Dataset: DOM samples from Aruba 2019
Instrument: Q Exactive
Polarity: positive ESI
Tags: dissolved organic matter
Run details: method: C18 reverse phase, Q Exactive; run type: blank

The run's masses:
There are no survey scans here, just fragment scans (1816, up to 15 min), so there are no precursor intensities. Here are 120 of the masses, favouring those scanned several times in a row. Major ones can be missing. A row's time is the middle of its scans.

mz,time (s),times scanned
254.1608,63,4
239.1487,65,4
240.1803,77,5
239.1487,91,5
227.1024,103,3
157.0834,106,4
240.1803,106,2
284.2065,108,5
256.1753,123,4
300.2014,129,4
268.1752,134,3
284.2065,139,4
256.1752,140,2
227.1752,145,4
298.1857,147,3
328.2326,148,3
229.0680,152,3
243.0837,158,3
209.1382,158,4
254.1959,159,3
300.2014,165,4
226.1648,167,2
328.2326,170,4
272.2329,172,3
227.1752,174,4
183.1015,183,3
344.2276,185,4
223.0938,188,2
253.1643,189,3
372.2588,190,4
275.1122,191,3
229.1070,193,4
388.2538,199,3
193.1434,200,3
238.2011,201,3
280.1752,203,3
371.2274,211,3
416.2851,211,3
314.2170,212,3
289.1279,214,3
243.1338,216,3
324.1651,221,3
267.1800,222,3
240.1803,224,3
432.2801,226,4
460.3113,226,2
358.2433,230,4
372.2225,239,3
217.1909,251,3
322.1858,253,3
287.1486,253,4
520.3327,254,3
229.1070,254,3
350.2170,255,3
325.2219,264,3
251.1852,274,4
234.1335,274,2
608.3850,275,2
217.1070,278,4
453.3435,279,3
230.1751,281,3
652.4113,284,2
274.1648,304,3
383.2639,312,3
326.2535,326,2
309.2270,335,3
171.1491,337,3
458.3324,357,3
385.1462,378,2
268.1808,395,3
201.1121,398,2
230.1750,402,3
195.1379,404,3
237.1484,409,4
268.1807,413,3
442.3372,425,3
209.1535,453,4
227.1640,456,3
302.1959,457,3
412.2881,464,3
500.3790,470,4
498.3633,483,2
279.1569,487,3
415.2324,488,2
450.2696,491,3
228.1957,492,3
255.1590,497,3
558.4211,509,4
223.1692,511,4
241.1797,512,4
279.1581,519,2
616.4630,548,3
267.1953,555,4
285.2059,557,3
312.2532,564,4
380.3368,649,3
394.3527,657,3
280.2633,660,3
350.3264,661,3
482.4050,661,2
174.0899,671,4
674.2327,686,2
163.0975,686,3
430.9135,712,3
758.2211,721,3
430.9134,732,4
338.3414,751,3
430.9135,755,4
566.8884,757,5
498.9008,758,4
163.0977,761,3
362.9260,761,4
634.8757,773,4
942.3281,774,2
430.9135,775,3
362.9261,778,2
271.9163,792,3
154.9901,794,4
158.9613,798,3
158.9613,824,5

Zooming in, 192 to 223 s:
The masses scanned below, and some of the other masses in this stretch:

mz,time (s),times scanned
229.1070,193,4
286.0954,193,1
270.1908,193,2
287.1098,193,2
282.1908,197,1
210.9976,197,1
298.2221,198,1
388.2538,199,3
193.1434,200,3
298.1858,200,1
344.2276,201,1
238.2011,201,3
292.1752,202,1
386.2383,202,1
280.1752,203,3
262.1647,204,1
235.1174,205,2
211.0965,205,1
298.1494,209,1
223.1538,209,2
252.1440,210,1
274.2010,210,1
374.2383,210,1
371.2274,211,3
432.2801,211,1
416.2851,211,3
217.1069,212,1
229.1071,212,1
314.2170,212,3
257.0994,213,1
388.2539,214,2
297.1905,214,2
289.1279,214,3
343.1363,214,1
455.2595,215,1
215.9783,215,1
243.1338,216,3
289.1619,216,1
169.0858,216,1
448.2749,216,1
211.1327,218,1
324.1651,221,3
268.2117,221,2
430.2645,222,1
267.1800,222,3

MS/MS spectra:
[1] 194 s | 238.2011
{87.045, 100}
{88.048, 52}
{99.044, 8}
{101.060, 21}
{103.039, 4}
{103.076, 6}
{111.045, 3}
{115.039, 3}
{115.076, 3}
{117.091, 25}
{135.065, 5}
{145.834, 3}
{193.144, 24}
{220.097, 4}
Best ion formula, uncertain: C11H28NO4+. This spectrum alone may not be enough to confirm it.
Assigned peaks:
- 193.144 = C9H21O4+
- 117.091 = C6H13O2+
- 103.076 = C5H11O2+
- 101.060 = C5H9O2+
- 99.044 = C5H7O2+
- 87.045 = C4H7O2+

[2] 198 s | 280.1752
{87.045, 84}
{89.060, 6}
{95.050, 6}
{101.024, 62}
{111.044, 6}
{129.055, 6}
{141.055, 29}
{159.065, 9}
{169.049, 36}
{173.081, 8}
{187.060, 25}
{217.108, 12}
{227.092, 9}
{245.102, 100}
Best ion formula, uncertain: C12H26NO6+. This ion alone may not settle the call.
Assigned peaks:
- 217.108 = C10H17O5+
- 141.055 = C7H9O3+
- 129.055 = C6H9O3+
- 111.044 = C6H7O2+
- 101.024 = C4H5O3+
- 95.050 = C6H7O+
- 89.060 = C4H9O2+
- 87.045 = C4H7O2+

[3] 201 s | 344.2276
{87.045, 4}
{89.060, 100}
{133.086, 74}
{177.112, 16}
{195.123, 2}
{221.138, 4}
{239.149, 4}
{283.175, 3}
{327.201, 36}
heptaethylene glycol, OCCOCCOCCOCCOCCOCCOCCO; C14H30O8, [M+NH4]+. No standard was run. Likely class: Organooxygen compounds.
Chance of each structure for C14H30O8 [M+NH4]+:
- heptaethylene glycol, OCCOCCOCCOCCOCCOCCOCCO (0.96)
- something else (0.04)
Assigned peaks:
- 327.201 = C14H31O8+
- 239.149 = C10H23O6+ from *OCCOCCOCCOCCOCCO
- 177.112 = C8H17O4+ from *CCOCCOCCOCCO
- 133.086 = C6H13O3+ from *CCOCCOCCO
- 89.060 = C4H9O2+ from *CCOCCO

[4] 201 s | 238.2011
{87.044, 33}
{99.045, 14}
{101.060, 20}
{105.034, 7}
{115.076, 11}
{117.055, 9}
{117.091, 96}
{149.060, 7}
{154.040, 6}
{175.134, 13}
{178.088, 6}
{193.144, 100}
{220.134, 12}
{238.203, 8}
Best ion formula, uncertain: C11H28NO4+. Likely class: Organooxygen compounds.
Chance of each structure for C11H24O4 [M+NH4]+:
- 1-[1-(1-ethoxypropan-2-yloxy)propan-2-yloxy]propan-2-ol, CCOCC(C)OCC(C)OCC(C)O (0.12)
- 3-[3-(3-ethoxypropoxy)propoxy]propan-1-ol, CCOCCCOCCCOCCCO (0.05)
- something else (0.83)
Assigned peaks:
- 238.203 = C11H28NO4+ precursor
- 193.144 = C9H21O4+
- 175.134 = C9H19O3+
- 117.091 = C6H13O2+
- 117.055 = C5H9O3+
- 115.076 = C6H11O2+
- 101.060 = C5H9O2+
- 99.045 = C5H7O2+
- 87.044 = C4H7O2+

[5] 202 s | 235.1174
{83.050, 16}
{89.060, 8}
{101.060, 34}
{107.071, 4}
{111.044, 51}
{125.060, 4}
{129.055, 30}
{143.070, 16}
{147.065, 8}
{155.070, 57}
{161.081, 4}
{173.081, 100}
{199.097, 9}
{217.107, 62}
Tentatively 6-[2-(2-hydroxyethoxy)ethoxy]-6-oxohexanoic acid, O=C(O)CCCCC(=O)OCCOCCO (C10H18O6, [M+H]+). Likely class: Hydroxy acids and derivatives.
Chance of each structure for C10H18O6 [M+H]+:
- 6-[2-(2-hydroxyethoxy)ethoxy]-6-oxohexanoic acid, O=C(O)CCCCC(=O)OCCOCCO (0.53)
- bis(2-hydroxyethyl) hexanedioate, O=C(CCCCC(=O)OCCO)OCCO (0.18)
- something else (0.29)
Assigned peaks:
- 217.107 = C10H17O5+
- 199.097 = C10H15O4+
- 173.081 = C8H13O4+
- 161.081 = C7H13O4+
- 155.070 = C8H11O3+
- 147.065 = C6H11O4+
- 143.070 = C7H11O3+
- 129.055 = C6H9O3+
- 111.044 = C6H7O2+
- 101.060 = C5H9O2+
- 89.060 = C4H9O2+
- 83.050 = C5H7O+

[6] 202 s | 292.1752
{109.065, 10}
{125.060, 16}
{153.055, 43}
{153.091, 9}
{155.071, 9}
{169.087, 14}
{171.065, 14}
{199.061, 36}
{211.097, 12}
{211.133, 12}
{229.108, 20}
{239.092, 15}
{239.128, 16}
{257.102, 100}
Best ion formula, uncertain: C13H26NO6+. This spectrum alone may not be enough to confirm it. Some main peaks are unassigned, so the spectrum may be mixed.

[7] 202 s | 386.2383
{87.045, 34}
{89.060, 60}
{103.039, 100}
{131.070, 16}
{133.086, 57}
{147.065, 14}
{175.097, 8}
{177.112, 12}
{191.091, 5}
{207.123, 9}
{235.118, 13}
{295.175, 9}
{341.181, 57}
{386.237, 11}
Ion C16H36NO9+, likely [M+NH4]+ of C16H32O9; structure open.
Chance of each structure for C16H32O9 [M+NH4]+:
- CCOC(=O)COCCOCCOCCOCCOCCOCCO (0.14)
- something else (0.86)
Assigned peaks:
- 386.237 = C16H36NO9+ precursor
- 341.181 = C14H29O9+
- 295.175 = C13H27O7+
- 207.123 = C9H19O5+
- 191.091 = C8H15O5+
- 177.112 = C8H17O4+
- 175.097 = C8H15O4+
- 147.065 = C6H11O4+
- 133.086 = C6H13O3+
- 131.070 = C6H11O3+
- 103.039 = C4H7O3+
- 89.060 = C4H9O2+
- 87.045 = C4H7O2+

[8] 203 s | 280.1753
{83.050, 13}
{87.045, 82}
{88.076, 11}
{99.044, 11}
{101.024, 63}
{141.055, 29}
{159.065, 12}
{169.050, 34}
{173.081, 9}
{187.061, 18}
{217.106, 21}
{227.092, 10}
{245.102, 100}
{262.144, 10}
Best ion formula, uncertain: C12H26NO6+. This ion alone may not settle the call.
Assigned peaks:
- 141.055 = C7H9O3+
- 101.024 = C4H5O3+
- 99.044 = C5H7O2+
- 88.076 = C4H10NO+
- 87.045 = C4H7O2+
- 83.050 = C5H7O+

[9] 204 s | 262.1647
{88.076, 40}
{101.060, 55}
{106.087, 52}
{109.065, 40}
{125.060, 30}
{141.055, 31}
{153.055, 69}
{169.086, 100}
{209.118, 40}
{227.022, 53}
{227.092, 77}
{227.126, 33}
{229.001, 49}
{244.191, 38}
Best ion formula, uncertain: C12H24NO5+.
Assigned peaks:
- 209.118 = C12H17O3+
- 169.086 = C9H13O3+
- 141.055 = C7H9O3+
- 125.060 = C7H9O2+
- 109.065 = C7H9O+
- 106.087 = C4H12NO2+
- 101.060 = C5H9O2+
- 88.076 = C4H10NO+

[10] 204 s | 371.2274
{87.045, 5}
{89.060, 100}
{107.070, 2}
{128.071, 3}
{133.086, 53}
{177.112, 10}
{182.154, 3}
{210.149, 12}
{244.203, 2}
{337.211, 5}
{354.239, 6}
Octaethylene glycol, OCCOCCOCCOCCOCCOCCOCCOCCO; C16H34O9, [M+H]+. No standard was run. Likely class: Organooxygen compounds.
Chance of each structure for C16H34O9 [M+H]+:
- Octaethylene glycol, OCCOCCOCCOCCOCCOCCOCCOCCO (0.90)
- something else (0.10)
Assigned peaks:
- 177.112 = C8H17O4+ from *CCOCCOCCOCCO
- 133.086 = C6H13O3+ from *CCOCCOCCO
- 89.060 = C4H9O2+ from *CCOCCO
- 87.045 = C4H7O2+

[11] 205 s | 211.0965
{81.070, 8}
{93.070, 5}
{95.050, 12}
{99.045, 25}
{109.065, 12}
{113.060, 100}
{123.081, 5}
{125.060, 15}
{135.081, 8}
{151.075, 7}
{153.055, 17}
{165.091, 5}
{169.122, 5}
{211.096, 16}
Composition C11H15O4+; not identified further.
Assigned peaks:
- 211.096 = C11H15O4+ precursor
- 165.091 = C10H13O2+
- 153.055 = C8H9O3+
- 151.075 = C9H11O2+
- 135.081 = C9H11O+
- 125.060 = C7H9O2+
- 123.081 = C8H11O+
- 113.060 = C6H9O2+
- 109.065 = C7H9O+
- 99.045 = C5H7O2+
- 95.050 = C6H7O+
- 93.070 = C7H9+
- 81.070 = C6H9+

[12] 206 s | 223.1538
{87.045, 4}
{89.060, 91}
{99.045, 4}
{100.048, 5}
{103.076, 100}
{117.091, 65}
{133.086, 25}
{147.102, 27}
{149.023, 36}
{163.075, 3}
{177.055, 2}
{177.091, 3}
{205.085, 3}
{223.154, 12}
Ion C10H23O5+, likely [M+H]+ of C10H22O5; structure open. Likely class: Organooxygen compounds.
Chance of each structure for C10H22O5 [M+H]+:
- Tetraglyme, COCCOCCOCCOCCOC (0.06)
- 3,6,9,12-Tetraoxatetradecan-1-ol, CCOCCOCCOCCOCCO (0.04)
- something else (0.90)
Assigned peaks:
- 223.154 = C10H23O5+ precursor
- 147.102 = C7H15O3+
- 133.086 = C6H13O3+
- 117.091 = C6H13O2+
- 103.076 = C5H11O2+
- 99.045 = C5H7O2+
- 89.060 = C4H9O2+
- 87.045 = C4H7O2+

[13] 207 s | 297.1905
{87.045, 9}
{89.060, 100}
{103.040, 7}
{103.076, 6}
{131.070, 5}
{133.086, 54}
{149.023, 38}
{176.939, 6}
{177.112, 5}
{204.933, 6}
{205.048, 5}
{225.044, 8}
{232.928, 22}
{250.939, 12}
Ion C13H29O7+, likely [M+H]+ of C13H28O7; structure open. Likely class: Organooxygen compounds.
Chance of each structure for C13H28O7 [M+H]+:
- OCCCOCCOCCOCCOCCOCCO (0.14)
- hexaethylene glycol monomethyl ether, COCCOCCOCCOCCOCCOCCO (0.12)
- CC(CO)OCCOCCOCCOCCOCCO (in silico) (0.08)
- CC(O)COCCOCCOCCOCCOCCO (0.07)
- something else (0.59)
Assigned peaks:
- 177.112 = C8H17O4+
- 133.086 = C6H13O3+
- 131.070 = C6H11O3+
- 103.076 = C5H11O2+
- 103.040 = C4H7O3+
- 89.060 = C4H9O2+
- 87.045 = C4H7O2+

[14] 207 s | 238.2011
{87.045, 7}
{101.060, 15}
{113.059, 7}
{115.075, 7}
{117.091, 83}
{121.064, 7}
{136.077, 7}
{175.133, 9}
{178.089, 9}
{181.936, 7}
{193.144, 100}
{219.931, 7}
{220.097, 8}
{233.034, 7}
Best ion formula, uncertain: C11H28NO4+. Likely class: Organooxygen compounds.
Chance of each structure for C11H24O4 [M+NH4]+:
- 1-[1-(1-ethoxypropan-2-yloxy)propan-2-yloxy]propan-2-ol, CCOCC(C)OCC(C)OCC(C)O (0.12)
- 3-[3-(3-ethoxypropoxy)propoxy]propan-1-ol, CCOCCCOCCCOCCCO (0.05)
- something else (0.83)
Assigned peaks:
- 193.144 = C9H21O4+
- 175.133 = C9H19O3+
- 117.091 = C6H13O2+
- 115.075 = C6H11O2+
- 113.059 = C6H9O2+
- 101.060 = C5H9O2+
- 87.045 = C4H7O2+

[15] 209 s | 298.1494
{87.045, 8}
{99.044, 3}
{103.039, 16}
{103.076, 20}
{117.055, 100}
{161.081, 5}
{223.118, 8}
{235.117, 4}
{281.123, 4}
Tentatively COC(=O)COCCOCCOCCOCC(=O)O (C11H20O8, [M+NH4]+). Likely class: Carboxylic acids and derivatives.
Chance of each structure for C11H20O8 [M+NH4]+:
- COC(=O)COCCOCCOCCOCC(=O)O (0.57)
- something else (0.43)
Assigned peaks:
- 235.117 = C10H19O6+
- 223.118 = C9H19O6+
- 161.081 = C7H13O4+
- 117.055 = C5H9O3+
- 103.076 = C5H11O2+
- 103.039 = C4H7O3+
- 87.045 = C4H7O2+

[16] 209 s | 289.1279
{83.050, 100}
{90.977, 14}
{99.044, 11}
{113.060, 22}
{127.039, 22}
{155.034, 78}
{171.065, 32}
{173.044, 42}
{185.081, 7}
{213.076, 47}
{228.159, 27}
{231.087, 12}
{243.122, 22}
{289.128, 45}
Ion C13H21O7+, likely [M+H]+ of C13H20O7; structure open.
Chance of each structure for C13H20O7 [M+H]+:
- CC1(C)OCC(C2OC(=O)C3(CO)OC(C)(C)OC23)O1 (0.20)
- CC1(C)OC2OC(COC=O)C3OC(C)(C)OC3C2O1 (0.08)
- CC1(C)OCC(C2OC(=O)C(O)C3OC(C)(C)OC23)O1 (0.07)
- something else (0.65)
Assigned peaks:
- 289.128 = C13H21O7+ precursor
- 243.122 = C12H19O5+
- 231.087 = C10H15O6+
- 213.076 = C10H13O5+
- 185.081 = C9H13O4+
- 173.044 = C7H9O5+
- 171.065 = C8H11O4+
- 155.034 = C7H7O4+
- 127.039 = C6H7O3+
- 113.060 = C6H9O2+
- 99.044 = C5H7O2+
- 83.050 = C5H7O+

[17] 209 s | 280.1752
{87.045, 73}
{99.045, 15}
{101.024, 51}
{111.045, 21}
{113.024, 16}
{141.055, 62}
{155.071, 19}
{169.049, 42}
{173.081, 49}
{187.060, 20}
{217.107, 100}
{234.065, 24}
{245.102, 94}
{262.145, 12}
Small ions: 87.045 C4H7O2+. Formula: undetermined. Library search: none.

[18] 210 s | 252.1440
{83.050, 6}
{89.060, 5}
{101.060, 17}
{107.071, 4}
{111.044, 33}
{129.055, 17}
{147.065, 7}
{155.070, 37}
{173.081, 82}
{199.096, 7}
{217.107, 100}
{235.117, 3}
Elutes with scan 5, and the two masses fit one molecule, C10H18O6, as [M+H]+ there and [M+NH4]+ here. So this ion is probably C10H22NO6+.
Assigned peaks:
- 217.107 = C10H17O5+
- 199.096 = C10H15O4+
- 173.081 = C8H13O4+
- 155.070 = C8H11O3+
- 147.065 = C6H11O4+
- 129.055 = C6H9O3+
- 111.044 = C6H7O2+
- 107.071 = C4H11O3+
- 101.060 = C5H9O2+
- 89.060 = C4H9O2+
- 83.050 = C5H7O+

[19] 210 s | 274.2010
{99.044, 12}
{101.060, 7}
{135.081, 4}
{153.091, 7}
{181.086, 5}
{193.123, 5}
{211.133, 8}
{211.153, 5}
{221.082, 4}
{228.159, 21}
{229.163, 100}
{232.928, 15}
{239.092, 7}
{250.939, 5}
Best ion formula, uncertain: C14H28NO4+. This spectrum alone may not be enough to confirm it. Some main peaks are unassigned, so the spectrum may be mixed.

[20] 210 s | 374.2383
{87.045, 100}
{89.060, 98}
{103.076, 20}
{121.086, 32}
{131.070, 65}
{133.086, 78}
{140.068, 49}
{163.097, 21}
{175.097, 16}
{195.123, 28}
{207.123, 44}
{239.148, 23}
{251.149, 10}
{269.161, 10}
Ion C15H36NO9+, likely [M+NH4]+ of C15H32O9; structure open. Likely class: Organooxygen compounds.
Chance of each structure for C15H32O9 [M+NH4]+:
- OCCOCCOCCOCCOCCOCCOCC(O)CO (0.16)
- something else (0.84)
Assigned peaks:
- 269.161 = C11H25O7+
- 195.123 = C8H19O5+
- 175.097 = C8H15O4+
- 163.097 = C7H15O4+
- 133.086 = C6H13O3+
- 131.070 = C6H11O3+
- 121.086 = C5H13O3+
- 103.076 = C5H11O2+
- 89.060 = C4H9O2+
- 87.045 = C4H7O2+

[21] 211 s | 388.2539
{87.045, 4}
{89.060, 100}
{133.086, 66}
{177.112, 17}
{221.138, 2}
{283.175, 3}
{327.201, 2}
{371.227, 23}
Comes out with scan 10, and the two masses fit one molecule, C16H34O9, as [M+H]+ there and [M+NH4]+ here. Octaethylene glycol, OCCOCCOCCOCCOCCOCCOCCOCCO; C16H34O9, [M+NH4]+. No standard was run.
Chance of each structure for C16H34O9 [M+NH4]+:
- Octaethylene glycol, OCCOCCOCCOCCOCCOCCOCCOCCO (0.91)
- something else (0.09)
Assigned peaks:
- 371.227 = C16H35O9+
- 177.112 = C8H17O4+ from *CCOCCOCCOCCO
- 133.086 = C6H13O3+ from *CCOCCOCCO
- 89.060 = C4H9O2+ from *CCOCCO
- 87.045 = C4H7O2+

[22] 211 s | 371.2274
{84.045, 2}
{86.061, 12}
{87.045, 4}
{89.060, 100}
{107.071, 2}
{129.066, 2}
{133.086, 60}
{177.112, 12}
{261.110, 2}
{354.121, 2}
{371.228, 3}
Octaethylene glycol, OCCOCCOCCOCCOCCOCCOCCOCCO; C16H34O9, [M+H]+. No standard was run. Likely class: Organooxygen compounds.
Chance of each structure for C16H34O9 [M+H]+:
- Octaethylene glycol, OCCOCCOCCOCCOCCOCCOCCOCCO (0.91)
- something else (0.09)
Assigned peaks:
- 371.228 = C16H35O9+ precursor
- 177.112 = C8H17O4+ from *CCOCCOCCOCCO
- 133.086 = C6H13O3+ from *CCOCCOCCO
- 89.060 = C4H9O2+ from *CCOCCO
- 87.045 = C4H7O2+

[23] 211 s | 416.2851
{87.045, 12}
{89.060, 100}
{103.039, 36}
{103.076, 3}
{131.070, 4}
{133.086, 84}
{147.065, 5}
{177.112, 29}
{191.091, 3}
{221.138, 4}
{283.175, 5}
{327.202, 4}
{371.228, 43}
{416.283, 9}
Ion C18H42NO9+, likely [M+NH4]+ of C18H38O9; structure open. Likely class: Organooxygen compounds.
Chance of each structure for C18H38O9 [M+NH4]+:
- 3,6,9,12,15,18,21,24-octaoxahexacosan-1-ol, CCOCCOCCOCCOCCOCCOCCOCCOCCO (0.35)
- something else (0.65)
Assigned peaks:
- 416.283 = C18H42NO9+ precursor
- 371.228 = C16H35O9+
- 327.202 = C14H31O8+
- 283.175 = C12H27O7+
- 221.138 = C10H21O5+
- 177.112 = C8H17O4+
- 147.065 = C6H11O4+
- 133.086 = C6H13O3+
- 131.070 = C6H11O3+
- 103.039 = C4H7O3+
- 89.060 = C4H9O2+
- 87.045 = C4H7O2+

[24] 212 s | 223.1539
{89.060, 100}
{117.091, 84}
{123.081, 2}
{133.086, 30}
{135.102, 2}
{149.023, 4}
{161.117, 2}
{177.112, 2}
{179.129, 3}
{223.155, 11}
Tentatively 3,6,9,12-Tetraoxatetradecan-1-ol, CCOCCOCCOCCOCCO (C10H22O5, [M+H]+). Likely class: Organooxygen compounds.
Chance of each structure for C10H22O5 [M+H]+:
- 3,6,9,12-Tetraoxatetradecan-1-ol, CCOCCOCCOCCOCCO (0.57)
- something else (0.43)
Assigned peaks:
- 223.155 = C10H23O5+ precursor
- 133.086 = C6H13O3+
- 117.091 = C6H13O2+
- 89.060 = C4H9O2+

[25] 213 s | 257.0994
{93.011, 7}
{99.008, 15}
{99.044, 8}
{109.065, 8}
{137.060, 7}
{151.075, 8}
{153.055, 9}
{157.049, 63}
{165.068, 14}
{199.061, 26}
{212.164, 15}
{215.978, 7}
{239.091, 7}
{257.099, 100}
Ion C10H18NaO6+, likely [M+Na]+ of C10H18O6; structure open. This ion alone may not settle the call.
Assigned peaks:
- 257.099 = C10H18NaO6+ precursor
- 157.049 = C7H9O4+
- 153.055 = C8H9O3+
- 151.075 = C9H11O2+
- 137.060 = C8H9O2+
- 109.065 = C7H9O+
- 99.044 = C5H7O2+
- 99.008 = C4H3O3+

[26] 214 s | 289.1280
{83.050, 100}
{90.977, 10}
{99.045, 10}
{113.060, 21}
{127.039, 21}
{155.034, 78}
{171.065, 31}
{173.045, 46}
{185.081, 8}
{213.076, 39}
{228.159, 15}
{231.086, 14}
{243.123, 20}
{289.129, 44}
Composition C13H21O7+; not identified further.
Assigned peaks:
- 289.129 = C13H21O7+ precursor
- 243.123 = C12H19O5+
- 231.086 = C10H15O6+
- 213.076 = C10H13O5+
- 185.081 = C9H13O4+
- 173.045 = C7H9O5+
- 171.065 = C8H11O4+
- 155.034 = C7H7O4+
- 127.039 = C6H7O3+
- 113.060 = C6H9O2+
- 99.045 = C5H7O2+
- 83.050 = C5H7O+

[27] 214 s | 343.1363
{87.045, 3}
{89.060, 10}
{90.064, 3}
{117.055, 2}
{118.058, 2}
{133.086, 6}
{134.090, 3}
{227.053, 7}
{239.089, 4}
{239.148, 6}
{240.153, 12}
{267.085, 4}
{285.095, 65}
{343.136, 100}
Best ion formula, uncertain: C14H24NaO8+.
Assigned peaks:
- 343.136 = C14H24NaO8+ precursor
- 285.095 = C11H18NaO7+
- 267.085 = C11H16NaO6+
- 239.089 = C10H16NaO5+
- 227.053 = C8H12NaO6+
- 133.086 = C6H13O3+
- 89.060 = C4H9O2+
- 87.045 = C4H7O2+

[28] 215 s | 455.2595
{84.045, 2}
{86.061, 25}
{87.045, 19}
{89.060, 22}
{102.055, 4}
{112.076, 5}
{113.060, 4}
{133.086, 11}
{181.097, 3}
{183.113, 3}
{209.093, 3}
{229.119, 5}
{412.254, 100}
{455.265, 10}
Losses from the precursor: HNCO to 412.254. Small ions: 133.086 C6H13O3+, 112.076 C6H10NO+, 89.060 C4H9O2+, 87.045 C4H7O2+, 86.061 C4H8NO+. Often a marker: 89.060 (polyethylene glycol unit); isomers are possible. Candidate ion formulas, none certain: C19H39N2O10+, score 0.40. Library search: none.

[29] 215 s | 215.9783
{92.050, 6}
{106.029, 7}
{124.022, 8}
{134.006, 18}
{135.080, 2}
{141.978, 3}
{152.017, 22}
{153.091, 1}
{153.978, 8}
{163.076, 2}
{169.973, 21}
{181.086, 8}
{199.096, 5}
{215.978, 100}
C7H5NO3S2, seen as [M+H]+. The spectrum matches 2-Benzothiazolesulfonic acid, O=S(=O)(O)c1nc2ccccc2s1 (MSI level 2).
Assigned peaks:
- 215.978 = C7H6NO3S2+ precursor
- 169.973 = C6H4NOS2+
- 153.978 = C6H4NS2+
- 152.017 = C7H6NOS+
- 141.978 = C5H4NS2+
- 134.006 = C7H4NS+ from *c1nc2ccccc2s1
- 124.022 = C6H6NS+
- 106.029 = C6H4NO+
- 92.050 = C6H6N+

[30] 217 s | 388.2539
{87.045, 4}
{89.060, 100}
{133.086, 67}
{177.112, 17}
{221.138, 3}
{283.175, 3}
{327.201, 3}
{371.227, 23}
This mass peaks at the same time as that of scan 10, and together they fit one molecule, C16H34O9, as [M+H]+ there and [M+NH4]+ here. Octaethylene glycol, OCCOCCOCCOCCOCCOCCOCCOCCO; C16H34O9, [M+NH4]+. No standard was run. Likely class: Organooxygen compounds.
Chance of each structure for C16H34O9 [M+NH4]+:
- Octaethylene glycol, OCCOCCOCCOCCOCCOCCOCCOCCO (0.91)
- something else (0.09)
Assigned peaks:
- 371.227 = C16H35O9+
- 177.112 = C8H17O4+ from *CCOCCOCCOCCO
- 133.086 = C6H13O3+ from *CCOCCOCCO
- 89.060 = C4H9O2+ from *CCOCCO
- 87.045 = C4H7O2+

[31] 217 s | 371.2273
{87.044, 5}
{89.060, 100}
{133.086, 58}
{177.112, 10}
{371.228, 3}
Composition C16H35O9+; not identified further. Likely class: Organooxygen compounds.
Assigned peaks:
- 371.228 = C16H35O9+ precursor
- 177.112 = C8H17O4+
- 133.086 = C6H13O3+
- 89.060 = C4H9O2+
- 87.044 = C4H7O2+

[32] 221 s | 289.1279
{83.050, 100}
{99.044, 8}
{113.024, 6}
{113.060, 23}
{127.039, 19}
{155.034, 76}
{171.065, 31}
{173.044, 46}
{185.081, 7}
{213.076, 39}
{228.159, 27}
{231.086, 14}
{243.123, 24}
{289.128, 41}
Composition C13H21O7+; not identified further.
Assigned peaks:
- 289.128 = C13H21O7+ precursor
- 243.123 = C12H19O5+
- 231.086 = C10H15O6+
- 213.076 = C10H13O5+
- 185.081 = C9H13O4+
- 173.044 = C7H9O5+
- 171.065 = C8H11O4+
- 155.034 = C7H7O4+
- 127.039 = C6H7O3+
- 113.060 = C6H9O2+
- 113.024 = C5H5O3+
- 99.044 = C5H7O2+
- 83.050 = C5H7O+

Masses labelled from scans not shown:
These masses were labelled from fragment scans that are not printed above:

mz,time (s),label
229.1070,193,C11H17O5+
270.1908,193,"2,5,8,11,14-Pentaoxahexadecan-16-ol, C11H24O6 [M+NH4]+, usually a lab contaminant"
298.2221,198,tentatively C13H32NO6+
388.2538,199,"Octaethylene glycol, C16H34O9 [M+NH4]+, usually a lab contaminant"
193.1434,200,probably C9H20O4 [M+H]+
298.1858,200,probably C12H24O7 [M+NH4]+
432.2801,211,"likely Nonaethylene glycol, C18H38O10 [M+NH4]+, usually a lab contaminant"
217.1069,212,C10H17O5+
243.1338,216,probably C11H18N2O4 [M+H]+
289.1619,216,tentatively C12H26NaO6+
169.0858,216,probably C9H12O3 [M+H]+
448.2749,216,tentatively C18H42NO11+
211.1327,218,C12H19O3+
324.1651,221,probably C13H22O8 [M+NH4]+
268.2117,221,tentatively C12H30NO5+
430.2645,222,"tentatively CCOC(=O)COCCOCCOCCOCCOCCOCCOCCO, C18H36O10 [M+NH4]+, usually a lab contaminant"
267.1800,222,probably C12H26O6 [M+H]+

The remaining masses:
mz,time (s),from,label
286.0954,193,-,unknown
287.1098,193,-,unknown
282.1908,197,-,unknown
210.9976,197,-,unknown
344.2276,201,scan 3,"heptaethylene glycol, C14H30O8 [M+NH4]+, usually a lab contaminant"
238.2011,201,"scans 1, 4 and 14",tentatively C11H28NO4+
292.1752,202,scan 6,tentatively C13H26NO6+ (the spectrum may be mixed)
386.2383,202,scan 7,probably C16H32O9 [M+NH4]+
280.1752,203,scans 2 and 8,tentatively C12H26NO6+
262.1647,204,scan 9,tentatively C12H24NO5+
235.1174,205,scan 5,"tentatively 6-[2-(2-hydroxyethoxy)ethoxy]-6-oxohexanoic acid, C10H18O6 [M+H]+, usually a lab contaminant"
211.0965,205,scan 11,C11H15O4+
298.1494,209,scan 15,"tentatively COC(=O)COCCOCCOCCOCC(=O)O, C11H20O8 [M+NH4]+, usually a lab contaminant"
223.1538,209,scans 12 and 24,"tentatively 3,6,9,12-Tetraoxatetradecan-1-ol, C10H22O5 [M+H]+, usually a lab contaminant"
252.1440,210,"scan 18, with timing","probably [M+NH4]+ of the molecule that gives 235.1174 (C10H18O6), usually a lab contaminant"
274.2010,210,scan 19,tentatively C14H28NO4+ (the spectrum may be mixed)
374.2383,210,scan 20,probably C15H32O9 [M+NH4]+
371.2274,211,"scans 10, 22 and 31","Octaethylene glycol, C16H34O9 [M+H]+, usually a lab contaminant"
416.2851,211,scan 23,"probably C18H38O9 [M+NH4]+, in a PEG-type series, so probably a contaminant"
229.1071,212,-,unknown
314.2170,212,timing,probably [M+NH4]+ of the molecule that gives 297.1905 (C13H28O7)
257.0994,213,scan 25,probably C10H18O6 [M+Na]+
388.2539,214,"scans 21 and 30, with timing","probably [M+NH4]+ of the molecule that gives 371.2274 (Octaethylene glycol), usually a lab contaminant"
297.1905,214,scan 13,probably C13H28O7 [M+H]+
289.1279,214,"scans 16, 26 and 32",probably C13H20O7 [M+H]+
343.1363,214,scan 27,tentatively C14H24NaO8+
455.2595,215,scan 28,unknown
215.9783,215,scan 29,"putatively 2-Benzothiazolesulfonic acid, C7H5NO3S2 [M+H]+, usually a lab contaminant"

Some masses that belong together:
- At 205 s, 2 masses probably come from one molecule, tentatively 6-[2-(2-hydroxyethoxy)ethoxy]-6-oxohexanoic acid (C10H18O6), usually a lab contaminant: 235.1174 [M+H]+ and 252.1440 [M+NH4]+.
- At 211 s, 2 masses probably come from one molecule, Octaethylene glycol (C16H34O9), usually a lab contaminant: 371.2274 [M+H]+ and 388.2539 [M+NH4]+.
- At 214 s, 2 masses probably come from one molecule, C13H28O7: 297.1905 [M+H]+ and 314.2170 [M+NH4]+.